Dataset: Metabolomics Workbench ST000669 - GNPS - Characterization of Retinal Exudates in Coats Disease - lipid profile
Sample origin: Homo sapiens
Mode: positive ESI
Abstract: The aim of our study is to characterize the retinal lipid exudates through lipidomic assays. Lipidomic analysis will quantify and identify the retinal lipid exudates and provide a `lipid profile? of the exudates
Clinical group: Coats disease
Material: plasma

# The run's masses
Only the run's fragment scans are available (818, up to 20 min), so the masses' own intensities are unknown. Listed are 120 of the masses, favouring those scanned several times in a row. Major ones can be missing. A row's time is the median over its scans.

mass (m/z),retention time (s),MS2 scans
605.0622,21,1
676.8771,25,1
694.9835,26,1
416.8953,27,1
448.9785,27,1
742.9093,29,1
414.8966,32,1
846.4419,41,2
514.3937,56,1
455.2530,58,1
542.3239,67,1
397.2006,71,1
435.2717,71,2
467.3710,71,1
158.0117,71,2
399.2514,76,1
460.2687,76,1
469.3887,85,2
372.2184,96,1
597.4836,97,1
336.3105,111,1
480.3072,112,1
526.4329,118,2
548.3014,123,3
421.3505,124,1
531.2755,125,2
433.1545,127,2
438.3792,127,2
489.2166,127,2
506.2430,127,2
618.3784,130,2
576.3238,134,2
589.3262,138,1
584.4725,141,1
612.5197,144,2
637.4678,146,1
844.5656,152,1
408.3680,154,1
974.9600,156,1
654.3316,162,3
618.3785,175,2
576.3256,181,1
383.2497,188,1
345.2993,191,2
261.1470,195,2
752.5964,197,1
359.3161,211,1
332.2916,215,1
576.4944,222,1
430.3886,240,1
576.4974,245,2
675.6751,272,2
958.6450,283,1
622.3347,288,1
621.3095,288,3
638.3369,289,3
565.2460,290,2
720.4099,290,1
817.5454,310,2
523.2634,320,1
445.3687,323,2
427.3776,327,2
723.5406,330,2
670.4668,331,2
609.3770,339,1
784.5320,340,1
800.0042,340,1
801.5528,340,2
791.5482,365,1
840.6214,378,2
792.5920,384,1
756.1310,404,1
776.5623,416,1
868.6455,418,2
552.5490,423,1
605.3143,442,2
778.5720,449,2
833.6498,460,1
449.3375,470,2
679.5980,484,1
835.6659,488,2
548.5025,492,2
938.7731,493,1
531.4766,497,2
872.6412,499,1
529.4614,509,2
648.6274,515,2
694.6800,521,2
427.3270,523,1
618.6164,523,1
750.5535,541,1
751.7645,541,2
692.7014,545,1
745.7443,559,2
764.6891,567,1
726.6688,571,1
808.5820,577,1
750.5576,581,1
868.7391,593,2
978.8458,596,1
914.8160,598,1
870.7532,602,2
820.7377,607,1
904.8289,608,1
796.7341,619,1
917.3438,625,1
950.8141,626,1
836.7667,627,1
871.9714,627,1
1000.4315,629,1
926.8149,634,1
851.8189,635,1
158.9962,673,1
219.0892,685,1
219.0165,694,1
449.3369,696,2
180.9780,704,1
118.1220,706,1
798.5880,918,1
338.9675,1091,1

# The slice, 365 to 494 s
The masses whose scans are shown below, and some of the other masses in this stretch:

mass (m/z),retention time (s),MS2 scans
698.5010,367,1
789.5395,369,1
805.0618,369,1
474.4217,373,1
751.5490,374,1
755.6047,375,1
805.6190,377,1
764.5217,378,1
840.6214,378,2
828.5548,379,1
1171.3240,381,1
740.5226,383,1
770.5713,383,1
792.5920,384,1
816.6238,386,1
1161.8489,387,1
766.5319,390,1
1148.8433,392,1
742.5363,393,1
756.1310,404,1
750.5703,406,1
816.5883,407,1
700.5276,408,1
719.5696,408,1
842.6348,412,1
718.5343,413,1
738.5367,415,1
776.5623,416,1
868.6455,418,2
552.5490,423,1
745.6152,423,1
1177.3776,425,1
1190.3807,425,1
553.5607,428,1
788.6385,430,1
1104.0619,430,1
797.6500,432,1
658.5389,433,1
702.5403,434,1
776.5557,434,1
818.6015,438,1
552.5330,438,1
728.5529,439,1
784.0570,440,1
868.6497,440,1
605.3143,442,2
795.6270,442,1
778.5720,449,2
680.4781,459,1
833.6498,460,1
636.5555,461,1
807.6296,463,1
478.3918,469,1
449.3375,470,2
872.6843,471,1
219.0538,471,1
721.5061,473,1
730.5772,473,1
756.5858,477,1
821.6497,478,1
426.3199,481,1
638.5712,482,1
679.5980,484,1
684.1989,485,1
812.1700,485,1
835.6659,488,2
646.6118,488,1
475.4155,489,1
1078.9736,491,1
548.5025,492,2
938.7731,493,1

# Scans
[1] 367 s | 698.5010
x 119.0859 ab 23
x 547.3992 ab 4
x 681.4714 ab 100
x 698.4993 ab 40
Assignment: Ion formula probably C42H68NO7+. Confidence 0.58.
Chance of each structure for C42H64O7 [M+NH4]+:
  0.14 CCCCCCCCCCCCCCCCCC(=O)OCC(O)C1OC(c2ccc(C)c(C)c2)OC2COC(c3ccc(C)c(C)c3)OC21
  0.86 not listed
Peak formulas, by exact mass:
  119.0859: C9H11+
  547.3992: C33H55O6+
  681.4714: C42H65O7+ loss of NH3
  698.4993: C42H68NO7+ (precursor)

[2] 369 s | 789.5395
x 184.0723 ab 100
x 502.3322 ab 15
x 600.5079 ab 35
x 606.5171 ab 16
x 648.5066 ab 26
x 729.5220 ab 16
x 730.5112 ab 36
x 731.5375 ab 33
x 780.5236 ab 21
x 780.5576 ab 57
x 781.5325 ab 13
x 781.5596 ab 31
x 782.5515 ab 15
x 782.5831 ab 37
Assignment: Likely formula C41H74NO10P ([M+NH4]+, ion C41H78N2O10P+). Confidence 0.76.
Peak formulas, by exact mass:
  184.0723: C5H15NO4P+
  502.3322: C26H49NO6P+
  729.5220: C39H74N2O8P+ loss of C2H4O2

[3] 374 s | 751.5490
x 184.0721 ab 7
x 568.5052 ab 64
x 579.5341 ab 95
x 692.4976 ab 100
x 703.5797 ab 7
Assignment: Ranked ion formulas (unconfirmed): C47H75O7+, score 0.12.

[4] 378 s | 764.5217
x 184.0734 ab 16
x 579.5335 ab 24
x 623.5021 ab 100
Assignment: Ion formula probably C43H75NO8P+. This scan alone may not settle the call.

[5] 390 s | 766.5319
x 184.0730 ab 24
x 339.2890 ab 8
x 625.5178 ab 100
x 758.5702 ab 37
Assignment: Ion formula C43H77NO8P+; adduct and structure open.

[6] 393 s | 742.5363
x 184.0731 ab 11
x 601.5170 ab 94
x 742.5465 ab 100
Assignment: Ion formula probably C41H77NO8P+. Confidence 0.83.
Peak formulas, by exact mass:
  184.0731: C5H15NO4P+
  601.5170: C39H69O4+
  742.5465: C41H77NO8P+ (precursor)

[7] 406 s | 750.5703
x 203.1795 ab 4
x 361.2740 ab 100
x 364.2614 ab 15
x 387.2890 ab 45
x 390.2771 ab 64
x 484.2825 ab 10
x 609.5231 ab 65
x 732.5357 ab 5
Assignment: Ion formula probably C40H81NO9P+. This scan alone may not settle the call. Confidence 0.68.
Peak formulas, by exact mass:
  203.1795: C15H23+
  361.2740: C23H37O3+
  387.2890: C25H39O3+
  609.5231: C34H74O6P+

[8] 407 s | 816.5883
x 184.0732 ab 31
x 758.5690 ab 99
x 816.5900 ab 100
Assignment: Ion formula C48H83NO7P+; adduct and structure open. This scan alone may not settle the call.

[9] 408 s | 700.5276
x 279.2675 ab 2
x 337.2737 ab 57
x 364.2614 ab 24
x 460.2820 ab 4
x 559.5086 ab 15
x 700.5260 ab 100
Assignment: Tentatively the lipid PE O-34:3 (C39H74NO7P, [M+H]+). Confidence 0.58.
Peak formulas, by exact mass:
  279.2675: C19H35O+
  337.2737: C21H37O3+
  460.2820: C23H43NO6P+
  559.5086: C37H67O3+
  700.5260: C39H75NO7P+ (precursor)

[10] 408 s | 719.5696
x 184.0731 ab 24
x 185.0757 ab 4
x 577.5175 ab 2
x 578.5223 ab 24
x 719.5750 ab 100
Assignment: Ranked ion formulas (unconfirmed): C39H80N2O7P+, score 0.21.

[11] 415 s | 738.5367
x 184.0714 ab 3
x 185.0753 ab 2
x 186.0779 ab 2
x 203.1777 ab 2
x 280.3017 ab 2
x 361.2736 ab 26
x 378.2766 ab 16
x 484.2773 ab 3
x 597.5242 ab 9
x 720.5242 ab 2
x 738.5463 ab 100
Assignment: Ion formula C42H77NO7P+; adduct and structure open. Confidence 1.00.
Peak formulas, by exact mass:
  280.3017: C19H38N+
  361.2736: C23H37O3+
  597.5242: C40H69O3+
  738.5463: C42H77NO7P+ (precursor)

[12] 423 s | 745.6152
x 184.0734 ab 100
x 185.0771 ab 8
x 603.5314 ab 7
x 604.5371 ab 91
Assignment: Likely formula C42H85N2O6P ([M+H]+, ion C42H86N2O6P+). Confidence 0.95.
Peak formulas, by exact mass:
  184.0734: C5H15NO4P+

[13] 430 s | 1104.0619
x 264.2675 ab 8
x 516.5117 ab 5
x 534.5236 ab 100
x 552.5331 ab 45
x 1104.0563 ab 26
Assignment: Ion formula probably C70H139N2O6+. Much of the strong signal is not assigned to this ion.

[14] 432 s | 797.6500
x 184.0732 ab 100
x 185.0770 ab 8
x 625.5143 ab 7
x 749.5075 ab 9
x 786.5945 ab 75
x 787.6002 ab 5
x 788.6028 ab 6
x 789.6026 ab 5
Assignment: Level 4: C46H90N2O6P+.
Peak formulas, by exact mass:
  184.0732: C5H15NO4P+

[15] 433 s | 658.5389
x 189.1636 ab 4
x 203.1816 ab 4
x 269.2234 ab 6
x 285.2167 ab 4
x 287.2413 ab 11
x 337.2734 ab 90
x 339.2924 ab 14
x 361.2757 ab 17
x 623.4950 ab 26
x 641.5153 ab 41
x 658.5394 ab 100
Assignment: Ion formula C41H72NO5+; adduct and structure open. Confidence 1.00.
Peak formulas, by exact mass:
  189.1636: C14H21+
  337.2734: C21H37O3+
  361.2757: C23H37O3+
  641.5153: C41H69O5+ loss of NH3
  658.5394: C41H72NO5+ (precursor)

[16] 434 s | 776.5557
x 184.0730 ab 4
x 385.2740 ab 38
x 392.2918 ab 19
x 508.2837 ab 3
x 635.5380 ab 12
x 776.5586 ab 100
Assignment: Ion formula C45H79NO7P+; adduct and structure open. Confidence 1.00. Likely class: Glycerophospholipids.
Peak formulas, by exact mass:
  184.0730: C5H15NO4P+
  508.2837: C27H43NO6P+
  776.5586: C45H79NO7P+ (precursor)

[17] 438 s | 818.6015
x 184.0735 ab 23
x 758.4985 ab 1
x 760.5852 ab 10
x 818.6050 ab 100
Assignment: ether phosphatidylcholine; PC O-40:7; C48H84NO7P; [M+H]+.
Peak formulas, by exact mass:
  184.0735: C5H15NO4P+
  818.6050: C48H85NO7P+ (precursor)

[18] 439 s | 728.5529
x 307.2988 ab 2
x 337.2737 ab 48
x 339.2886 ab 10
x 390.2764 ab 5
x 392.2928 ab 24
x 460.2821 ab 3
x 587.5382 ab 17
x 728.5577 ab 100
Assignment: Tentatively the lipid PE O-36:3 (C41H78NO7P, [M+H]+). Confidence 0.52.
Peak formulas, by exact mass:
  307.2988: C21H39O+
  337.2737: C21H37O3+
  339.2886: C21H39O3+
  460.2821: C23H43NO6P+
  587.5382: C39H71O3+
  728.5577: C41H79NO7P+ (precursor)

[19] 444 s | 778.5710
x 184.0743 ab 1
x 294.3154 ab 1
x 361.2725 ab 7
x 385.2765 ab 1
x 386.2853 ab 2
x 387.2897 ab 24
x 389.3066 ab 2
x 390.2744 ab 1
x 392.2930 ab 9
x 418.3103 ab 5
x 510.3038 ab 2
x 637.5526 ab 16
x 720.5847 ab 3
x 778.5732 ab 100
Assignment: Ion formula C45H81NO7P+; adduct and structure open. Confidence 1.00. Likely class: Glycerophospholipids.
Peak formulas, by exact mass:
  294.3154: C20H40N+
  361.2725: C23H37O3+
  386.2853: C28H36N+
  387.2897: C25H39O3+
  389.3066: C25H41O3+
  390.2744: C20H41NO4P+
  778.5732: C45H81NO7P+ (precursor)

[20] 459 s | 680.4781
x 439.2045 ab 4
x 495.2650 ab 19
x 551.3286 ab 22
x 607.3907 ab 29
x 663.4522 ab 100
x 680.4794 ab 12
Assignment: Likely Tris(2,4-di-tert-butylphenyl)phosphate, CC(C)(C)c1ccc(OP(=O)(Oc2ccc(C(C)(C)C)cc2C(C)(C)C)Oc2ccc(C(C)(C)C)cc2C(C)(C)C)c(C(C)(C)C)c1 (C42H63O4P, [M+NH4]+). Confidence 0.73.
Chance of each structure for C42H63O4P [M+NH4]+:
  0.73 Tris(2,4-di-tert-butylphenyl)phosphate, CC(C)(C)c1ccc(OP(=O)(Oc2ccc(C(C)(C)C)cc2C(C)(C)C)Oc2ccc(C(C)(C)C)cc2C(C)(C)C)c(C(C)(C)C)c1
  0.04 tris(3,5-ditert-butylphenyl) phosphate, CC(C)(C)c1cc(OP(=O)(Oc2cc(C(C)(C)C)cc(C(C)(C)C)c2)Oc2cc(C(C)(C)C)cc(C(C)(C)C)c2)cc(C(C)(C)C)c1
  0.23 not listed
Peak formulas, by exact mass:
  439.2045: C26H32O4P+
  495.2650: C30H40O4P+
  551.3286: C34H48O4P+
  607.3907: C38H56O4P+ loss of C4H11N
  663.4522: C42H64O4P+ loss of NH3
  680.4794: C42H67NO4P+ (precursor)

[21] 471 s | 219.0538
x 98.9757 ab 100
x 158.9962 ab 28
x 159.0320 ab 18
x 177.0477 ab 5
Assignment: Likely metal adduct ion. Confidence 0.60.

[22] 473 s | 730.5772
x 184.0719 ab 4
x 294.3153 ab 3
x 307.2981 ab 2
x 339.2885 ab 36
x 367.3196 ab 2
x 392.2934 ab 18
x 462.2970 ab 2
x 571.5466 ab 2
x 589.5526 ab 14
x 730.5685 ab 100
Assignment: Ion formula C41H81NO7P+; adduct and structure open. Confidence 1.00. Likely class: Glycerophospholipids.
Peak formulas, by exact mass:
  184.0719: C5H15NO4P+
  294.3153: C20H40N+
  307.2981: C21H39O+
  339.2885: C21H39O3+
  367.3196: C23H43O3+
  462.2970: C23H45NO6P+
  571.5466: C39H71O2+
  589.5526: C39H73O3+
  730.5685: C41H81NO7P+ (precursor)

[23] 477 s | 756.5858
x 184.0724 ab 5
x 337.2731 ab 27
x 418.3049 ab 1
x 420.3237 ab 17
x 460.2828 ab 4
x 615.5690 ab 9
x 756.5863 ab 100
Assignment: Ion formula C43H83NO7P+; adduct and structure open. Confidence 1.00. Likely class: Glycerophospholipids.
Peak formulas, by exact mass:
  184.0724: C5H15NO4P+
  337.2731: C21H37O3+
  418.3049: C22H45NO4P+
  420.3237: C22H47NO4P+
  460.2828: C23H43NO6P+
  615.5690: C41H75O3+
  756.5863: C43H83NO7P+ (precursor)

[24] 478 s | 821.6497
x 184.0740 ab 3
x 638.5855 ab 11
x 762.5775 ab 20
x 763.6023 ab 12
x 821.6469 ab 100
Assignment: Likely the lipid SM 41:2;O2 (C46H91N2O6P, [M+Na]+). Confidence 0.90.
Peak formulas, by exact mass:
  762.5775: C43H82NNaO6P+ loss of C3H9N
  763.6023: C44H85NaO6P+ loss of C2H6N2
  821.6469: C46H91N2NaO6P+ (precursor)

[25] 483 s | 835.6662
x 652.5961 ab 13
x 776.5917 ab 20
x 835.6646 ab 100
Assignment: Likely formula C47H93N2O6P ([M+Na]+, ion C47H93N2NaO6P+). Confidence 0.75.
Peak formulas, by exact mass:
  776.5917: C44H84NNaO6P+ loss of C3H9N
  835.6646: C47H93N2NaO6P+ (precursor)

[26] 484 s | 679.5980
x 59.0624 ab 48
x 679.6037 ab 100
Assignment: Ion formula C41H79N2O5+; adduct and structure open. This ion alone may not settle the call.

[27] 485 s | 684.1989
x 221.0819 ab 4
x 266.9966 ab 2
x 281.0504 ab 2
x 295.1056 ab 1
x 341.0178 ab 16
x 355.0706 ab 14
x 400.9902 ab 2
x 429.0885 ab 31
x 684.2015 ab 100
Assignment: Likely siloxane background ion. Confidence 0.95.

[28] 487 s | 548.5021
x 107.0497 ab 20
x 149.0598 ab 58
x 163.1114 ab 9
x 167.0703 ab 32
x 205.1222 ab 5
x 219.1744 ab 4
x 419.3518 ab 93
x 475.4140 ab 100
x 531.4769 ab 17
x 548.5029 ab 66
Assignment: Ion formula C35H66NO3+; adduct and structure open. Confidence 1.00.
Peak formulas, by exact mass:
  107.0497: C7H7O+
  149.0598: C9H9O2+
  163.1114: C11H15O+
  167.0703: C9H11O3+
  205.1222: C13H17O2+
  219.1744: C15H23O+
  419.3518: C27H47O3+
  475.4140: C31H55O3+ loss of C4H11N
  531.4769: C35H63O3+ loss of NH3
  548.5029: C35H66NO3+ (precursor)

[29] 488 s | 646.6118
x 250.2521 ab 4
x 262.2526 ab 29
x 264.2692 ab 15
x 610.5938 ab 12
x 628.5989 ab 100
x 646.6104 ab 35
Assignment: Likely formula C42H79NO3 ([M+H]+, ion C42H80NO3+). Confidence 0.99. Likely class: Sphingolipids.
Peak formulas, by exact mass:
  250.2521: C17H32N+
  262.2526: C18H32N+
  264.2692: C18H34N+
  610.5938: C42H76NO+ loss of 2 H2O
  628.5989: C42H78NO2+ loss of H2O
  646.6104: C42H80NO3+ (precursor)

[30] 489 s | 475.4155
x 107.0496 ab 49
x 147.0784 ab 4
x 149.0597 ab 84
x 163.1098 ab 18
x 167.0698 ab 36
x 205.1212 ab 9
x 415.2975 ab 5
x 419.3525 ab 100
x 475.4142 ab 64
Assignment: [M+H]+ of C31H54O3; a weak lead is octadecyl 3-(3-tert-butyl-4-hydroxyphenyl)propanoate, CCCCCCCCCCCCCCCCCCOC(=O)CCc1ccc(O)c(C(C)(C)C)c1 or something close to it. Confidence 0.58. Likely class: Fatty Acyls.
Peak formulas, by exact mass:
  107.0496: C7H7O+
  149.0597: C9H9O2+
  167.0698: C9H11O3+
  205.1212: C13H17O2+
  419.3525: C27H47O3+ loss of C4H8
  475.4142: C31H55O3+ (precursor)

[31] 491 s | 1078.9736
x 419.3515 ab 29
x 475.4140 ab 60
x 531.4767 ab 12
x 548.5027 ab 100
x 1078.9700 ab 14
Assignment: Ion formula probably C70H128NO6+. This ion alone may not settle the call. Much of the strong signal is not assigned to this ion.

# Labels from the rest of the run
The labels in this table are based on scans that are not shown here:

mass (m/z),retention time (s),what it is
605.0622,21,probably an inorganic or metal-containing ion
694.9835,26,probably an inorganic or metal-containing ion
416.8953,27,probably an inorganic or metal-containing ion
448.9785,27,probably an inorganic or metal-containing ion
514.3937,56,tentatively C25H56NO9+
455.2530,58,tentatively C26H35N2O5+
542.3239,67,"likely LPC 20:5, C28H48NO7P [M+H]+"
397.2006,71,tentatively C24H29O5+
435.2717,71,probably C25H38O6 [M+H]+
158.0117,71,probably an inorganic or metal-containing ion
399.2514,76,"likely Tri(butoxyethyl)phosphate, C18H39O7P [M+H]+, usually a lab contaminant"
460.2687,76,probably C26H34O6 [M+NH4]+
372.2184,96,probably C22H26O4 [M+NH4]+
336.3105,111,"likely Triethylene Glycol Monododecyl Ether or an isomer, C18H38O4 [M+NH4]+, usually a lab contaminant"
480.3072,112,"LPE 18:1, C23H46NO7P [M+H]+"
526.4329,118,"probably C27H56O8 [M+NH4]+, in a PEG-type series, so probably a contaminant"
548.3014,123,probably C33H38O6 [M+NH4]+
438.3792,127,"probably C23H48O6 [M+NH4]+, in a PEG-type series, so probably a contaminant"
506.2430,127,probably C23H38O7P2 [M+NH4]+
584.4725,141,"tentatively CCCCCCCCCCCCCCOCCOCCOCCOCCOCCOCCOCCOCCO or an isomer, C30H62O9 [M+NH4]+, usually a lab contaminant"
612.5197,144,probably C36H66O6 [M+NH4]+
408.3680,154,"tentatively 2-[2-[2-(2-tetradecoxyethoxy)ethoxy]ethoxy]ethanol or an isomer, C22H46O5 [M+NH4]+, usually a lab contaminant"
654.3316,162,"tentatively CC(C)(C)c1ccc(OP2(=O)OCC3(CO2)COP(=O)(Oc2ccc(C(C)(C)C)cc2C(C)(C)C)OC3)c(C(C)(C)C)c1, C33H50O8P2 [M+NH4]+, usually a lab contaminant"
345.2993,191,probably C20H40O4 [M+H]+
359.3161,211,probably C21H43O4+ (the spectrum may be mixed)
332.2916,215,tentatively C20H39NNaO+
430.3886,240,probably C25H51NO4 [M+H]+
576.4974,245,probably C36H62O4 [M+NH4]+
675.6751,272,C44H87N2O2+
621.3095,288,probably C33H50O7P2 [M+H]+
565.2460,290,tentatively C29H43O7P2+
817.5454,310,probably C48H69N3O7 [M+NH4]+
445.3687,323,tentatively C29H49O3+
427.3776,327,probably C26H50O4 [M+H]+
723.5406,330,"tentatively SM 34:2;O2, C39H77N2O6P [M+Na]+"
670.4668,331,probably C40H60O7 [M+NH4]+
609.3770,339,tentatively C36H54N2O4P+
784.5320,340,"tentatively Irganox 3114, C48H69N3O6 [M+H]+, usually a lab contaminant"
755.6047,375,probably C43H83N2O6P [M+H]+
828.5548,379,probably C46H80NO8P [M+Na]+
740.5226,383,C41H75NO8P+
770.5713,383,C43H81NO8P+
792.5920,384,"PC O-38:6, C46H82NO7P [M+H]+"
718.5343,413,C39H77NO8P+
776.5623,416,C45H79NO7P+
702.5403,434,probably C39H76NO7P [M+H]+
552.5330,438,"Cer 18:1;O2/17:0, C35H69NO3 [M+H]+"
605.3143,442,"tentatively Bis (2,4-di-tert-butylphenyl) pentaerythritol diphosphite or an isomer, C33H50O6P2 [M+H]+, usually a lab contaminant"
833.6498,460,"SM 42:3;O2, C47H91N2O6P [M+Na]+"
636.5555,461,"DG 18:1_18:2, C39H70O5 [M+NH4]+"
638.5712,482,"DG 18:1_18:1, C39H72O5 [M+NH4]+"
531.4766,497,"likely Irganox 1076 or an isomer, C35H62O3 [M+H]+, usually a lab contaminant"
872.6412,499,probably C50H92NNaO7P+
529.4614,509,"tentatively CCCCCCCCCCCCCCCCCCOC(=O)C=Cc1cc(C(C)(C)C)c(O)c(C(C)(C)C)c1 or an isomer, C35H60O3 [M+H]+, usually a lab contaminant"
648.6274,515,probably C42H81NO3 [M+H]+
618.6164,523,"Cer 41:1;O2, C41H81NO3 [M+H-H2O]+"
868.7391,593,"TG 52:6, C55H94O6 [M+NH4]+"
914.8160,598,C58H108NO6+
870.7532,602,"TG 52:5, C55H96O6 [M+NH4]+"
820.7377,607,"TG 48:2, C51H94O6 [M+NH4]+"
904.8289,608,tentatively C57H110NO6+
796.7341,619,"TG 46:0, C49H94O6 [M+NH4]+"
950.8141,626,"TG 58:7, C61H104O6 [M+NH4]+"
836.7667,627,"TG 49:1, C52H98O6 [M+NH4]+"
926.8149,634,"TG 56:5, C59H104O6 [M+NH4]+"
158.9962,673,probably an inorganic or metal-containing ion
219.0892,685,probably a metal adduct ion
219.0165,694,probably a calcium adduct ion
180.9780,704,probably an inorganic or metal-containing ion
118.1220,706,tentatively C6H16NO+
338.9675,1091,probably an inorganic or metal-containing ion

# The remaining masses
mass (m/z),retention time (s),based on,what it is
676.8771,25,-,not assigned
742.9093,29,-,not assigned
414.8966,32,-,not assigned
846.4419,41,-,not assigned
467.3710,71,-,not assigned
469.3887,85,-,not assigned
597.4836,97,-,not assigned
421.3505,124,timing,"probably [M+H]+ of the molecule that gives 438.3792 (C23H48O6), in a PEG-type series, so probably a contaminant"
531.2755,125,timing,probably [M+H]+ of the molecule that gives 548.3014 (C33H38O6)
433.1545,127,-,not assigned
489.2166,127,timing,probably [M+H]+ of the molecule that gives 506.2430 (C23H38O7P2)
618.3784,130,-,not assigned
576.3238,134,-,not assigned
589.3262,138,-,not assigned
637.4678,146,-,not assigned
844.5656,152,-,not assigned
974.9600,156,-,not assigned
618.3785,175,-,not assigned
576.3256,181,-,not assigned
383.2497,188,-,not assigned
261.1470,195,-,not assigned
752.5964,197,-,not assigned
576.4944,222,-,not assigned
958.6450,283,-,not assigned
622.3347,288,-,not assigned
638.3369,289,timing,probably [M+NH4]+ of the molecule that gives 621.3095 (C33H50O7P2)
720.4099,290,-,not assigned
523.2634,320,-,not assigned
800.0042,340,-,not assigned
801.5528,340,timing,"probably [M+NH4]+ of the molecule that gives 784.5320 (tentatively Irganox 3114), usually a lab contaminant"
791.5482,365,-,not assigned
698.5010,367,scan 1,tentatively C42H68NO7+
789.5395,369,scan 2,probably C41H74NO10P [M+NH4]+
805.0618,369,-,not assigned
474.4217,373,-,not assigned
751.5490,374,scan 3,not assigned
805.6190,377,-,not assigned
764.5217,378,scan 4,tentatively C43H75NO8P+
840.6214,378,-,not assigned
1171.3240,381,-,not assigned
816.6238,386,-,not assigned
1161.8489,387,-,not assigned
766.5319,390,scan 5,probably C43H77NO8P+
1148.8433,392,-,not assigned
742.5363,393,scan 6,tentatively C41H77NO8P+
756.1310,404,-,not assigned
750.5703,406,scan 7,tentatively C40H81NO9P+
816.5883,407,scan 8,probably C48H83NO7P+
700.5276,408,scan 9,"tentatively PE O-34:3, C39H74NO7P [M+H]+"
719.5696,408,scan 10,not assigned
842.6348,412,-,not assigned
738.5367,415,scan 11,C42H77NO7P+
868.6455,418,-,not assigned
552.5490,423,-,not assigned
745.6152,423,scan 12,probably C42H85N2O6P [M+H]+
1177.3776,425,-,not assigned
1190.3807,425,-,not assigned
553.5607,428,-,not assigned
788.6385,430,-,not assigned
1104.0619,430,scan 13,tentatively C70H139N2O6+ (the spectrum may be mixed)
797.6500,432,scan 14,C46H90N2O6P+
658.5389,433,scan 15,C41H72NO5+
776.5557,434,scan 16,C45H79NO7P+
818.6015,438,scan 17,"PC O-40:7, C48H84NO7P [M+H]+"
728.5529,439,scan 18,"tentatively PE O-36:3, C41H78NO7P [M+H]+"
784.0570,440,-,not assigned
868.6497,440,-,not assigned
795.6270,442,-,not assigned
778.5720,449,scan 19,C45H81NO7P+
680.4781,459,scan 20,"likely Tris(2,4-di-tert-butylphenyl)phosphate, C42H63O4P [M+NH4]+, usually a lab contaminant"
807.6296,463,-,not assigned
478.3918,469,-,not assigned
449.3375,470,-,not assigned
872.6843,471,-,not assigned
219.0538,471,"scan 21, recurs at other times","probably a metal adduct ion (perhaps background, or a peak's tail)"
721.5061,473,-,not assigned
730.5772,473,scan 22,C41H81NO7P+
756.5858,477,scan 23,C43H83NO7P+
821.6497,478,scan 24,"likely SM 41:2;O2, C46H91N2O6P [M+Na]+"
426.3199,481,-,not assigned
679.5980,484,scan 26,probably C41H79N2O5+
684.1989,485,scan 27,probably a siloxane background ion
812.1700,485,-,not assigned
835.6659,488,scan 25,probably C47H93N2O6P [M+Na]+
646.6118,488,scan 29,probably C42H79NO3 [M+H]+
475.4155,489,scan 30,"tentatively octadecyl 3-(3-tert-butyl-4-hydroxyphenyl)propanoate or an isomer, C31H54O3 [M+H]+, usually a lab contaminant"
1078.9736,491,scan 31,tentatively C70H128NO6+ (the spectrum may be mixed)
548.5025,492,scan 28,C35H66NO3+
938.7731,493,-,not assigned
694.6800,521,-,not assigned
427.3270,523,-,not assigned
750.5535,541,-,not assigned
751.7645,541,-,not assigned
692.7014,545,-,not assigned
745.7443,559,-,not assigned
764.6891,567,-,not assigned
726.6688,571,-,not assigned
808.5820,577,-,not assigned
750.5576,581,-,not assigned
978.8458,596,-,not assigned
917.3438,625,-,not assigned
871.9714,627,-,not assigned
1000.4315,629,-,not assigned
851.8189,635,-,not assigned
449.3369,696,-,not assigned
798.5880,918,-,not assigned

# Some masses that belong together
- At 123 s, 2 masses probably come from one molecule, C33H38O6: 548.3014 [M+NH4]+ and 531.2755 [M+H]+.
- At 127 s, 2 masses probably come from one molecule, C23H48O6, in a PEG-type series, so probably a contaminant: 438.3792 [M+NH4]+ and 421.3505 [M+H]+.
- At 127 s, 2 masses probably come from one molecule, C23H38O7P2: 506.2430 [M+NH4]+ and 489.2166 [M+H]+.
- At 288 s, 2 masses probably come from one molecule, C33H50O7P2: 621.3095 [M+H]+ and 638.3369 [M+NH4]+.
- At 340 s, 2 masses probably come from one molecule, tentatively Irganox 3114 (C48H69N3O6), usually a lab contaminant: 784.5320 [M+H]+ and 801.5528 [M+NH4]+.